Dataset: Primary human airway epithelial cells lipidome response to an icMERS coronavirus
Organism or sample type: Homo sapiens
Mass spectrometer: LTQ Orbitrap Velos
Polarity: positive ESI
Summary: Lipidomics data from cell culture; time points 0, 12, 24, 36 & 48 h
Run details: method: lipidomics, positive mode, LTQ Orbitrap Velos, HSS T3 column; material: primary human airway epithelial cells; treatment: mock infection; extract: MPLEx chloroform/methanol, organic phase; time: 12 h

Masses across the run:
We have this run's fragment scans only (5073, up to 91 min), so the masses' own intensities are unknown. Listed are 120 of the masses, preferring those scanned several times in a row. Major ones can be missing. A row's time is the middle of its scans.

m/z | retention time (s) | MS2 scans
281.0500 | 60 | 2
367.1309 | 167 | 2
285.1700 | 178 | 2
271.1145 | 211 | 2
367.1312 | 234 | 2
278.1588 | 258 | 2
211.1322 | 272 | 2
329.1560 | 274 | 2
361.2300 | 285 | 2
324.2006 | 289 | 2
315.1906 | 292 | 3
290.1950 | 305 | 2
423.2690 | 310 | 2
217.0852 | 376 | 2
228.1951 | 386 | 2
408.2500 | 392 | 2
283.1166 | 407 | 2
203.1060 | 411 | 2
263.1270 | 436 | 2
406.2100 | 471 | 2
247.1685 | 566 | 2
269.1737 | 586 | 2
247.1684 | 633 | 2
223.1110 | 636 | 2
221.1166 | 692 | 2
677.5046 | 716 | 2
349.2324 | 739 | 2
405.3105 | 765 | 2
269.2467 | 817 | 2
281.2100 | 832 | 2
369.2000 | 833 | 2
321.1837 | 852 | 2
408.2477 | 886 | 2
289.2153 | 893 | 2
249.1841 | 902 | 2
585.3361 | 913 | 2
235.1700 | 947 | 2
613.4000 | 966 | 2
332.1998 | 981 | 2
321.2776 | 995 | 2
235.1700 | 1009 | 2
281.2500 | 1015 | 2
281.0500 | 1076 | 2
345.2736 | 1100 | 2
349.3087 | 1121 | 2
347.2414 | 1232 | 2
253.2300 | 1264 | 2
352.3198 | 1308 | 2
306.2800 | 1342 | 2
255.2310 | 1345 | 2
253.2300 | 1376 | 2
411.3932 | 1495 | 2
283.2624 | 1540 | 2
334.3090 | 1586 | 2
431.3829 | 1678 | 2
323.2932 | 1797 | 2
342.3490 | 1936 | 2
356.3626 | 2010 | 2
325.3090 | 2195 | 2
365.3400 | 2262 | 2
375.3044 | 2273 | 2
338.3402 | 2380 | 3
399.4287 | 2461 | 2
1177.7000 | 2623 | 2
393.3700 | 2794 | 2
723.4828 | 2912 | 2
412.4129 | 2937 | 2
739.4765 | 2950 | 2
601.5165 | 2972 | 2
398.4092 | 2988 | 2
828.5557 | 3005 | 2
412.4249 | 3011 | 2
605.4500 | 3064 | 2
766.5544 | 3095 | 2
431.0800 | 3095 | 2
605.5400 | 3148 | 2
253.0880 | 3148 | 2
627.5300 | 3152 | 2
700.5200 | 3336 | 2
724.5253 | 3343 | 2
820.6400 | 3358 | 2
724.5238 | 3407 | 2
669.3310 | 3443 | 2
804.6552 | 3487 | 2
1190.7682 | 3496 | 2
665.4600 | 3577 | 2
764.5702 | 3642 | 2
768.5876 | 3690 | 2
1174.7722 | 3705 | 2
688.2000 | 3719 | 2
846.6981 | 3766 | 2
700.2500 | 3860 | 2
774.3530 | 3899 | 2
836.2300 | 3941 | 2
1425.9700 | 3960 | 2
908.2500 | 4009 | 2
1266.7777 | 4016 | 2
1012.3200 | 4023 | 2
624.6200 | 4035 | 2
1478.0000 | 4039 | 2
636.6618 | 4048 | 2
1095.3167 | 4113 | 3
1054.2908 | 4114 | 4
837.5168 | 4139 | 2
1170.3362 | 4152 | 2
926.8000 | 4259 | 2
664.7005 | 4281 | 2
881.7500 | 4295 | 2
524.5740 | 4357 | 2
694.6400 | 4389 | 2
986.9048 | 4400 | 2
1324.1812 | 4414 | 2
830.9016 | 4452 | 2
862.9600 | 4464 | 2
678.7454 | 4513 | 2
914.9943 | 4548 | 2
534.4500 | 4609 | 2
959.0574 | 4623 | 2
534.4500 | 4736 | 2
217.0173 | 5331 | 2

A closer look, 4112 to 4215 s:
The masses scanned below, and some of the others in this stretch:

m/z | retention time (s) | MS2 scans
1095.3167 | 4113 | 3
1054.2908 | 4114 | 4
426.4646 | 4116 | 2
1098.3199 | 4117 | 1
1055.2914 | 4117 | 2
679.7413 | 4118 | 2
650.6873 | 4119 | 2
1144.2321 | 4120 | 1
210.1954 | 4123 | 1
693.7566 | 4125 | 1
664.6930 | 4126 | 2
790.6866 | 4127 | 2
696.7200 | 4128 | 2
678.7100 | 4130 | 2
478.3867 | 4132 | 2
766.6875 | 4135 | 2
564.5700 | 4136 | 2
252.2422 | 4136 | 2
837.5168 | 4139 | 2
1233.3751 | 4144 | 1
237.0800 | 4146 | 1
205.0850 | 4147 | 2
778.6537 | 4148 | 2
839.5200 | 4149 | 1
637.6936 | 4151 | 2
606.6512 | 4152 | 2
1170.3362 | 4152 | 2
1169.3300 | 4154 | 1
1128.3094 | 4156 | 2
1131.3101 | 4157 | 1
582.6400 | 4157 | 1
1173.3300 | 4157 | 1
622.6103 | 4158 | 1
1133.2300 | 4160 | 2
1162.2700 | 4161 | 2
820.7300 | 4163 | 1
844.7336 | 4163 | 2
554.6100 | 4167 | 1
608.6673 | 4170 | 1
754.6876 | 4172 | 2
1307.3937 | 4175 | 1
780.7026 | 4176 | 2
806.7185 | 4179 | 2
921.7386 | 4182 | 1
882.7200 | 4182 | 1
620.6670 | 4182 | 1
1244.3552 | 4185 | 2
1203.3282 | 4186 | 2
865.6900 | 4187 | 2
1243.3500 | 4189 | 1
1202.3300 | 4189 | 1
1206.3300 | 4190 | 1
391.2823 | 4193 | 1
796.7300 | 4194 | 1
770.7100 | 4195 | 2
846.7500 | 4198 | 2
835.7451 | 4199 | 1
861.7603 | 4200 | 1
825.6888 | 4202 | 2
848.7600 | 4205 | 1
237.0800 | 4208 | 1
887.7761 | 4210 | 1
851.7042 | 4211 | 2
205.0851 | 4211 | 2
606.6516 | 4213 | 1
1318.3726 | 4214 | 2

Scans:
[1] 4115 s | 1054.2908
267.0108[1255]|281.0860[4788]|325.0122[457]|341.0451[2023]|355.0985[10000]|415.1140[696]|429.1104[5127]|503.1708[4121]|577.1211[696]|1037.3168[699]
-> Reads as siloxane background ion. A better scan would help confirm this.

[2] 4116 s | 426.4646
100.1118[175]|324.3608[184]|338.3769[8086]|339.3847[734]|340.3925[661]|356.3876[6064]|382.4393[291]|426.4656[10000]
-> Ion formula C28H60NO+; adduct and structure open. Likely class: Organonitrogen compounds.
Assigned peaks: 338.3769 = C23H48N+ (C5H12O lost); 340.3925 = C23H50N+ (C5H10O lost); 356.3876 = C23H50NO+ (C5H10 lost); 426.4656 = C28H60NO+ precursor

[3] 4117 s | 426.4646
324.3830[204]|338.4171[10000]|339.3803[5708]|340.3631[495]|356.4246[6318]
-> Ion formula C28H60NO+; adduct and structure open. A better scan would help confirm this. Some main peaks are unassigned, so the spectrum may be mixed.

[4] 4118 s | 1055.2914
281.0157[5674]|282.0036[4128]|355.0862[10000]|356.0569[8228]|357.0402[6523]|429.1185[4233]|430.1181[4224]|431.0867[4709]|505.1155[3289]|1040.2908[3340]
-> Reads as siloxane background ion. A better scan would help confirm this.

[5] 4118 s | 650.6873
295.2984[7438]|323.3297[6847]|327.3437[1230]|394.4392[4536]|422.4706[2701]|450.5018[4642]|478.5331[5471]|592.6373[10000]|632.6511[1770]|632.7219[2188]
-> No confident match or formula.

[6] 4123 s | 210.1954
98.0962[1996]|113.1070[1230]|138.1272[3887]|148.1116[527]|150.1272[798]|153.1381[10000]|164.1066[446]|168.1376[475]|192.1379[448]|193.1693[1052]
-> Ion C12H24N3+, likely [M+H]+ of C12H23N3; structure open.
Assigned peaks: 98.0962 = C6H12N+; 113.1070 = C6H13N2+ (C6H11N lost); 138.1272 = C9H16N+ (C3H8N2 lost); 150.1272 = C10H16N+ (C2H8N2 lost); 153.1381 = C9H17N2+ (C3H7N lost); 193.1693 = C12H21N2+ (NH3 lost)

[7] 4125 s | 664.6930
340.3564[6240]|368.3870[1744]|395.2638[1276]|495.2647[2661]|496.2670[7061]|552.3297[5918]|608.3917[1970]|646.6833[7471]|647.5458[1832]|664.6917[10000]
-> Ion C44H90NO2+, likely [M+H]+ of C44H89NO2; structure open.

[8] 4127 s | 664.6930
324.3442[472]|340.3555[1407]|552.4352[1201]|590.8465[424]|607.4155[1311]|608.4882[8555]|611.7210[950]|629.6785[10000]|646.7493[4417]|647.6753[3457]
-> Tentative composition C44H90NO2+.

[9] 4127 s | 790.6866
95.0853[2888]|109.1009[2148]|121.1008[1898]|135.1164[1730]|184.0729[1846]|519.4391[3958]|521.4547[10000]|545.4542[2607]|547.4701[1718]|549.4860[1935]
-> [M+NH4]+ of TG 46:3, C49H88O6 (rule-based lipid annotation).
Assigned peaks: 95.0853 = C7H11+; 109.1009 = C8H13+; 121.1008 = C9H13+; 135.1164 = C10H15+; 519.4391 = C33H59O4+; 521.4547 = C33H61O4+; 545.4542 = C35H61O4+; 547.4701 = C35H63O4+; 549.4860 = C35H65O4+

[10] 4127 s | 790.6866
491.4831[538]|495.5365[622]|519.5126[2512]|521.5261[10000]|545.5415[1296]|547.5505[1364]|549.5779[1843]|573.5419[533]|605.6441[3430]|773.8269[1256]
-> Tentative composition C49H92NO6+.
Assigned peaks: 491.4831 = C33H63O2+; 519.5126 = C35H67O2+; 521.5261 = C35H69O2+; 573.5419 = C35H73O5+

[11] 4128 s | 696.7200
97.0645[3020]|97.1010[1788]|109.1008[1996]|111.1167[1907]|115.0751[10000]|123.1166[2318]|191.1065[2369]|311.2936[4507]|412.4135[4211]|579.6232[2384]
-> Tentative formulas, best first: C45H94NO3+, score 0.69. Assuming C45H94NO3+: fragment formulas: 412.4135 C26H54NO2+, 311.2936 C20H39O2+, 123.1166 C9H15+, 115.0751 C6H11O2+, 111.1167 C8H15+, 109.1008 C8H13+, 97.1010 C7H13+, 97.0645 C6H9O+.

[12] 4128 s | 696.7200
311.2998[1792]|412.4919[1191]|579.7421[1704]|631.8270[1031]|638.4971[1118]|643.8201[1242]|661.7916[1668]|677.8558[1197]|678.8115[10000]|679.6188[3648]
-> Reads as inorganic or metal-containing ion.

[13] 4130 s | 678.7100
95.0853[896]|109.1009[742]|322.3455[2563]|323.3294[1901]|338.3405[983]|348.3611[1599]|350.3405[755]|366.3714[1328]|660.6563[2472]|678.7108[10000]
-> By mass alone: 109.1009 C8H13+, 95.0853 C7H11+.

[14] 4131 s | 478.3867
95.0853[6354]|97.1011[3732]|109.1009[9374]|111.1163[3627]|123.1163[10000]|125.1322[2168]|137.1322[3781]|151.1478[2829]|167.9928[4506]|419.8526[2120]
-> Ion formula C29H52NO4+; adduct and structure open.
Assigned peaks: 95.0853 = C7H11+; 97.1011 = C7H13+; 109.1009 = C8H13+; 111.1163 = C8H15+; 123.1163 = C9H15+; 125.1322 = C9H17+; 137.1322 = C10H17+; 151.1478 = C11H19+

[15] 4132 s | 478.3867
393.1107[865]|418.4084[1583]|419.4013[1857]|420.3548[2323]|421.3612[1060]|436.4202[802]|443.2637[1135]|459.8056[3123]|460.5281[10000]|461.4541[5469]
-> Ion formula C29H52NO4+; adduct and structure open. A better scan would help confirm this. Some main peaks are unassigned, so the spectrum may be mixed.

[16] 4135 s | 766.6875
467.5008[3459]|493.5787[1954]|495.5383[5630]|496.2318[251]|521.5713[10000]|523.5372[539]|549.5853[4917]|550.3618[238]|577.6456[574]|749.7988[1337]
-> Ion formula C47H92NO6+; adduct and structure open. A better scan would help confirm this.

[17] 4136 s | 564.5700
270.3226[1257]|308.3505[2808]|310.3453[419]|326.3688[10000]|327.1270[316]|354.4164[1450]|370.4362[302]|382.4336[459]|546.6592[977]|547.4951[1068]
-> Ion formula C37H74NO2+; adduct and structure open. A better scan would help confirm this. Some main peaks are unassigned, so the spectrum may be mixed.

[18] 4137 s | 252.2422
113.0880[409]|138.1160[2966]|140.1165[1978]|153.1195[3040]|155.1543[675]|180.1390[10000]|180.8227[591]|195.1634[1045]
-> Ion formula C15H30N3+; adduct and structure open. A better scan would help confirm this. Some main peaks are unassigned, so the spectrum may be mixed.

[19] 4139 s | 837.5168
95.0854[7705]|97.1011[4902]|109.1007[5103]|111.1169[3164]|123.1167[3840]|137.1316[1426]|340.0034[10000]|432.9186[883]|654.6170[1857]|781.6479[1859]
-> By mass alone: 137.1316 C10H17+, 123.1167 C9H15+, 111.1169 C8H15+, 109.1007 C8H13+, 97.1011 C7H13+, 95.0854 C7H11+.

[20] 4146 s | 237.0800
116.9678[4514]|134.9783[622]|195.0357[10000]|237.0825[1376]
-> Reads as inorganic or metal-containing ion.

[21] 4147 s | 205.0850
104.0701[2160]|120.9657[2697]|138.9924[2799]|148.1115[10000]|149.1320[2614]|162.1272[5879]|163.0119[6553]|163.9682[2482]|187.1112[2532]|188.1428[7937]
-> Tentative composition C12H13O3+. The call may need more than this one scan.

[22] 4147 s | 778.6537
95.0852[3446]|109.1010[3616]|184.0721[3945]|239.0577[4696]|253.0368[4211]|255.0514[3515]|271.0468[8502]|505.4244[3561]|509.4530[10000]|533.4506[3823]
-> By mass alone: 109.1010 C8H13+, 95.0852 C7H11+.

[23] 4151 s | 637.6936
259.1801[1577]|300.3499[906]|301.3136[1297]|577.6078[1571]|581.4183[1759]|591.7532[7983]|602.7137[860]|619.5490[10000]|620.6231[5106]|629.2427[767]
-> Reads as inorganic or metal-containing ion.

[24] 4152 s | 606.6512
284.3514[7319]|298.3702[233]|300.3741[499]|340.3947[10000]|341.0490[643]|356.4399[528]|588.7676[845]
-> Tentative composition C41H84NO+.

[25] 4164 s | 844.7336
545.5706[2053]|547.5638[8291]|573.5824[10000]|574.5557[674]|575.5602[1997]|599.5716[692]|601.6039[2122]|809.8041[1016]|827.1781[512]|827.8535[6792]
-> Tentative composition C53H98NO6+.

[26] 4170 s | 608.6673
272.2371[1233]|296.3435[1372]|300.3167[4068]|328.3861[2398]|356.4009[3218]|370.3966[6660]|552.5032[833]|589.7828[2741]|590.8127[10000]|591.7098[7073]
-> Tentative composition C41H86NO+.

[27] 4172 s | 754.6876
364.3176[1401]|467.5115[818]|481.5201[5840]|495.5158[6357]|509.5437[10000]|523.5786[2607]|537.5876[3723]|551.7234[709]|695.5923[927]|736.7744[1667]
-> Tentative composition C46H92NO6+.

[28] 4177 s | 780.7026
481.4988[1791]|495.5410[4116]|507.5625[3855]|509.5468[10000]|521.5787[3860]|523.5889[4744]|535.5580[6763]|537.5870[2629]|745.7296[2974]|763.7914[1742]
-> Ion formula C48H94NO6+; adduct and structure open. A better scan would help confirm this.

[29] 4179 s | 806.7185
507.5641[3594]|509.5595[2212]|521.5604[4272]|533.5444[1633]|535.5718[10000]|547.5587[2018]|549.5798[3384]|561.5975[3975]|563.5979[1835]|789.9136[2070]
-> Ion formula C50H96NO6+; adduct and structure open. A better scan would help confirm this.

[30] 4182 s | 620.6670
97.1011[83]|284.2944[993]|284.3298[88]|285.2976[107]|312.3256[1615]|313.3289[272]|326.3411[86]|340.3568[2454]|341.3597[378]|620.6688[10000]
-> Tentative composition C42H86NO+.
Assigned peaks: 284.2944 = C18H38NO+; 312.3256 = C20H42NO+; 340.3568 = C22H46NO+; 620.6688 = C42H86NO+ precursor

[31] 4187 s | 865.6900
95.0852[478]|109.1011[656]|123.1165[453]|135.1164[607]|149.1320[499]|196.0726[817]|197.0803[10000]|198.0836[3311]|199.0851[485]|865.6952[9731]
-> By mass alone: 135.1164 C10H15+, 109.1011 C8H13+.

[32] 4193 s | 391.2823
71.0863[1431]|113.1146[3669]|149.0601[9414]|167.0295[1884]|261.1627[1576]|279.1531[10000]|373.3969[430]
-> Ion C24H39O4+, likely [M+H]+ of C24H38O4; structure open. Some main peaks are unassigned, so the spectrum may be mixed.

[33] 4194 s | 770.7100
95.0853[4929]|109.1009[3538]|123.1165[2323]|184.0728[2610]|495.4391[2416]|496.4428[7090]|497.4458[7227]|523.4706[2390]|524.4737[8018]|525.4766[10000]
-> By mass alone: 123.1165 C9H15+, 109.1009 C8H13+, 95.0853 C7H11+.

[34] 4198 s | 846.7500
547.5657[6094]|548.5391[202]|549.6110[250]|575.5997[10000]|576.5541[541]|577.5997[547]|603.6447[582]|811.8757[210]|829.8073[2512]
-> Ion formula C53H100NO6+; adduct and structure open. Likely class: Glycerolipids. A better scan would help confirm this.
Assigned peaks: 603.6447 = C42H83O+

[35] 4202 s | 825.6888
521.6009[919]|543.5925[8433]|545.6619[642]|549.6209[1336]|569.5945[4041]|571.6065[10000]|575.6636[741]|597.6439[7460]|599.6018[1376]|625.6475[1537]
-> Ion formula C51H94NaO6+; adduct and structure open. A better scan would help confirm this.

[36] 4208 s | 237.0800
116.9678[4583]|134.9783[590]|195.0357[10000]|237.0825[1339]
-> Reads as inorganic or metal-containing ion.

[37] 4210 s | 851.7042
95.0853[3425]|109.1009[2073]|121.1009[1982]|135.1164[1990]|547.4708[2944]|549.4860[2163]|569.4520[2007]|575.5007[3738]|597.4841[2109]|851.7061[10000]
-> Ion C53H96NaO6+, likely [M+Na]+ of C53H96O6; structure open. Likely class: Glycerolipids.
Assigned peaks: 95.0853 = C7H11+; 109.1009 = C8H13+; 121.1009 = C9H13+; 135.1164 = C10H15+; 851.7061 = C53H96NaO6+ precursor

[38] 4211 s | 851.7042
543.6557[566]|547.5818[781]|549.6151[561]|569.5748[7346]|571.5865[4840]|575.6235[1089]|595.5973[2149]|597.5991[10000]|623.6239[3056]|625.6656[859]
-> Tentative composition C53H96NaO6+. A better scan would help confirm this.

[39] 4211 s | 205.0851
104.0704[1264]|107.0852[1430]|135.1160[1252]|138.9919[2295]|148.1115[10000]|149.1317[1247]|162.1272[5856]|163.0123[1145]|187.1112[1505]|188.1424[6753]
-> Tentative composition C12H13O3+. A better scan would help confirm this.

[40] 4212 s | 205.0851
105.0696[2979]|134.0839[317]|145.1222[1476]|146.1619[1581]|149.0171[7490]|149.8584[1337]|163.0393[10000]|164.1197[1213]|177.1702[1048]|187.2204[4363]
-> Tentative composition C12H13O3+. Some main peaks are unassigned, so the spectrum may be mixed.

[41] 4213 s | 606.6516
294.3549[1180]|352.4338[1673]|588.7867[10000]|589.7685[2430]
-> Reads as inorganic or metal-containing ion. A better scan would help confirm this.

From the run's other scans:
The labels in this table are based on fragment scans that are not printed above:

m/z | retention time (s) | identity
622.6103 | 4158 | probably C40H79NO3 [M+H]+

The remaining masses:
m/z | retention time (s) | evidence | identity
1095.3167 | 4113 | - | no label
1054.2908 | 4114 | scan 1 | probably a siloxane background ion
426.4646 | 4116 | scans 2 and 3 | C28H60NO+
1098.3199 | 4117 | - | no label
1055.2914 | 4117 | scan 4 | probably a siloxane background ion
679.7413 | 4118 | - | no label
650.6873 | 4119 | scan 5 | no label
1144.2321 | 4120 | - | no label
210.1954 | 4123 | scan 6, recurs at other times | probably C12H23N3 [M+H]+ (perhaps background, or a peak's tail)
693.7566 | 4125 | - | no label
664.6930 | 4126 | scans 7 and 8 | probably C44H89NO2 [M+H]+
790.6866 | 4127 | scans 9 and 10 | TG 46:3, C49H88O6 [M+NH4]+
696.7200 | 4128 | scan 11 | no label
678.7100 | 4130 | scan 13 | no label
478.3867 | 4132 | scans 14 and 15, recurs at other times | C29H52NO4+ (perhaps background, or a peak's tail)
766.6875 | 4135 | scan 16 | probably C47H92NO6+
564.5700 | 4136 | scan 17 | probably C37H74NO2+ (the spectrum may be mixed)
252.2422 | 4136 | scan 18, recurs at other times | probably C15H30N3+ (the spectrum may be mixed) (perhaps background, or a peak's tail)
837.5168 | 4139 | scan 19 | no label
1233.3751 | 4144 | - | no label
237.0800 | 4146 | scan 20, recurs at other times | probably an inorganic or metal-containing ion (perhaps background, or a peak's tail)
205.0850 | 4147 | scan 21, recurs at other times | tentatively C12H13O3+ (perhaps background, or a peak's tail)
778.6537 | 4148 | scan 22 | no label
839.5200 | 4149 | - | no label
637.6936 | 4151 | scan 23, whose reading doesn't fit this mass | no label
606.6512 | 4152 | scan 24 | tentatively C41H84NO+
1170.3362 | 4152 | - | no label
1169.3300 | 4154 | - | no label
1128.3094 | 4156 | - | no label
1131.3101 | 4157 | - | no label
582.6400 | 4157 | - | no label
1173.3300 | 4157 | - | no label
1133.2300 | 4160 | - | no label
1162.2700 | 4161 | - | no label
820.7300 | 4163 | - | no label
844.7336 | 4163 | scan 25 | tentatively C53H98NO6+
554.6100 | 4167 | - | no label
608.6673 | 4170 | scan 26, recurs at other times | tentatively C41H86NO+ (perhaps background, or a peak's tail)
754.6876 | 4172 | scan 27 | tentatively C46H92NO6+
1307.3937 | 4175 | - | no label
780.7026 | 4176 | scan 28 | probably C48H94NO6+
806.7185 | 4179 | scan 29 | probably C50H96NO6+
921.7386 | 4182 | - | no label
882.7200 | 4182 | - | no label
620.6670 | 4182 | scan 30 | tentatively C42H86NO+
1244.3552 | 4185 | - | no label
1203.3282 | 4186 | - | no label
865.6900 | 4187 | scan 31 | no label
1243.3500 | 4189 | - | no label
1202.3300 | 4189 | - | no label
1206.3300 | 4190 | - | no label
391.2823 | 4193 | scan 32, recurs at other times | probably C24H38O4 [M+H]+ (the spectrum may be mixed) (perhaps background, or a peak's tail)
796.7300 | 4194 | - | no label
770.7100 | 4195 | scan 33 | no label
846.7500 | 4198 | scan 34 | probably C53H100NO6+
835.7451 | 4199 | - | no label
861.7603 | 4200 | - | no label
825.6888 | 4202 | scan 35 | probably C51H94NaO6+
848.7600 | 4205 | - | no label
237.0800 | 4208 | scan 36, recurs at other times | probably an inorganic or metal-containing ion (perhaps background, or a peak's tail)
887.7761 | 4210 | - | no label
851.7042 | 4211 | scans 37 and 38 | probably C53H96O6 [M+Na]+
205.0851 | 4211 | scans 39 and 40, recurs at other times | tentatively C12H13O3+ (perhaps background, or a peak's tail)
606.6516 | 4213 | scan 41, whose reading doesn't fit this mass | no label
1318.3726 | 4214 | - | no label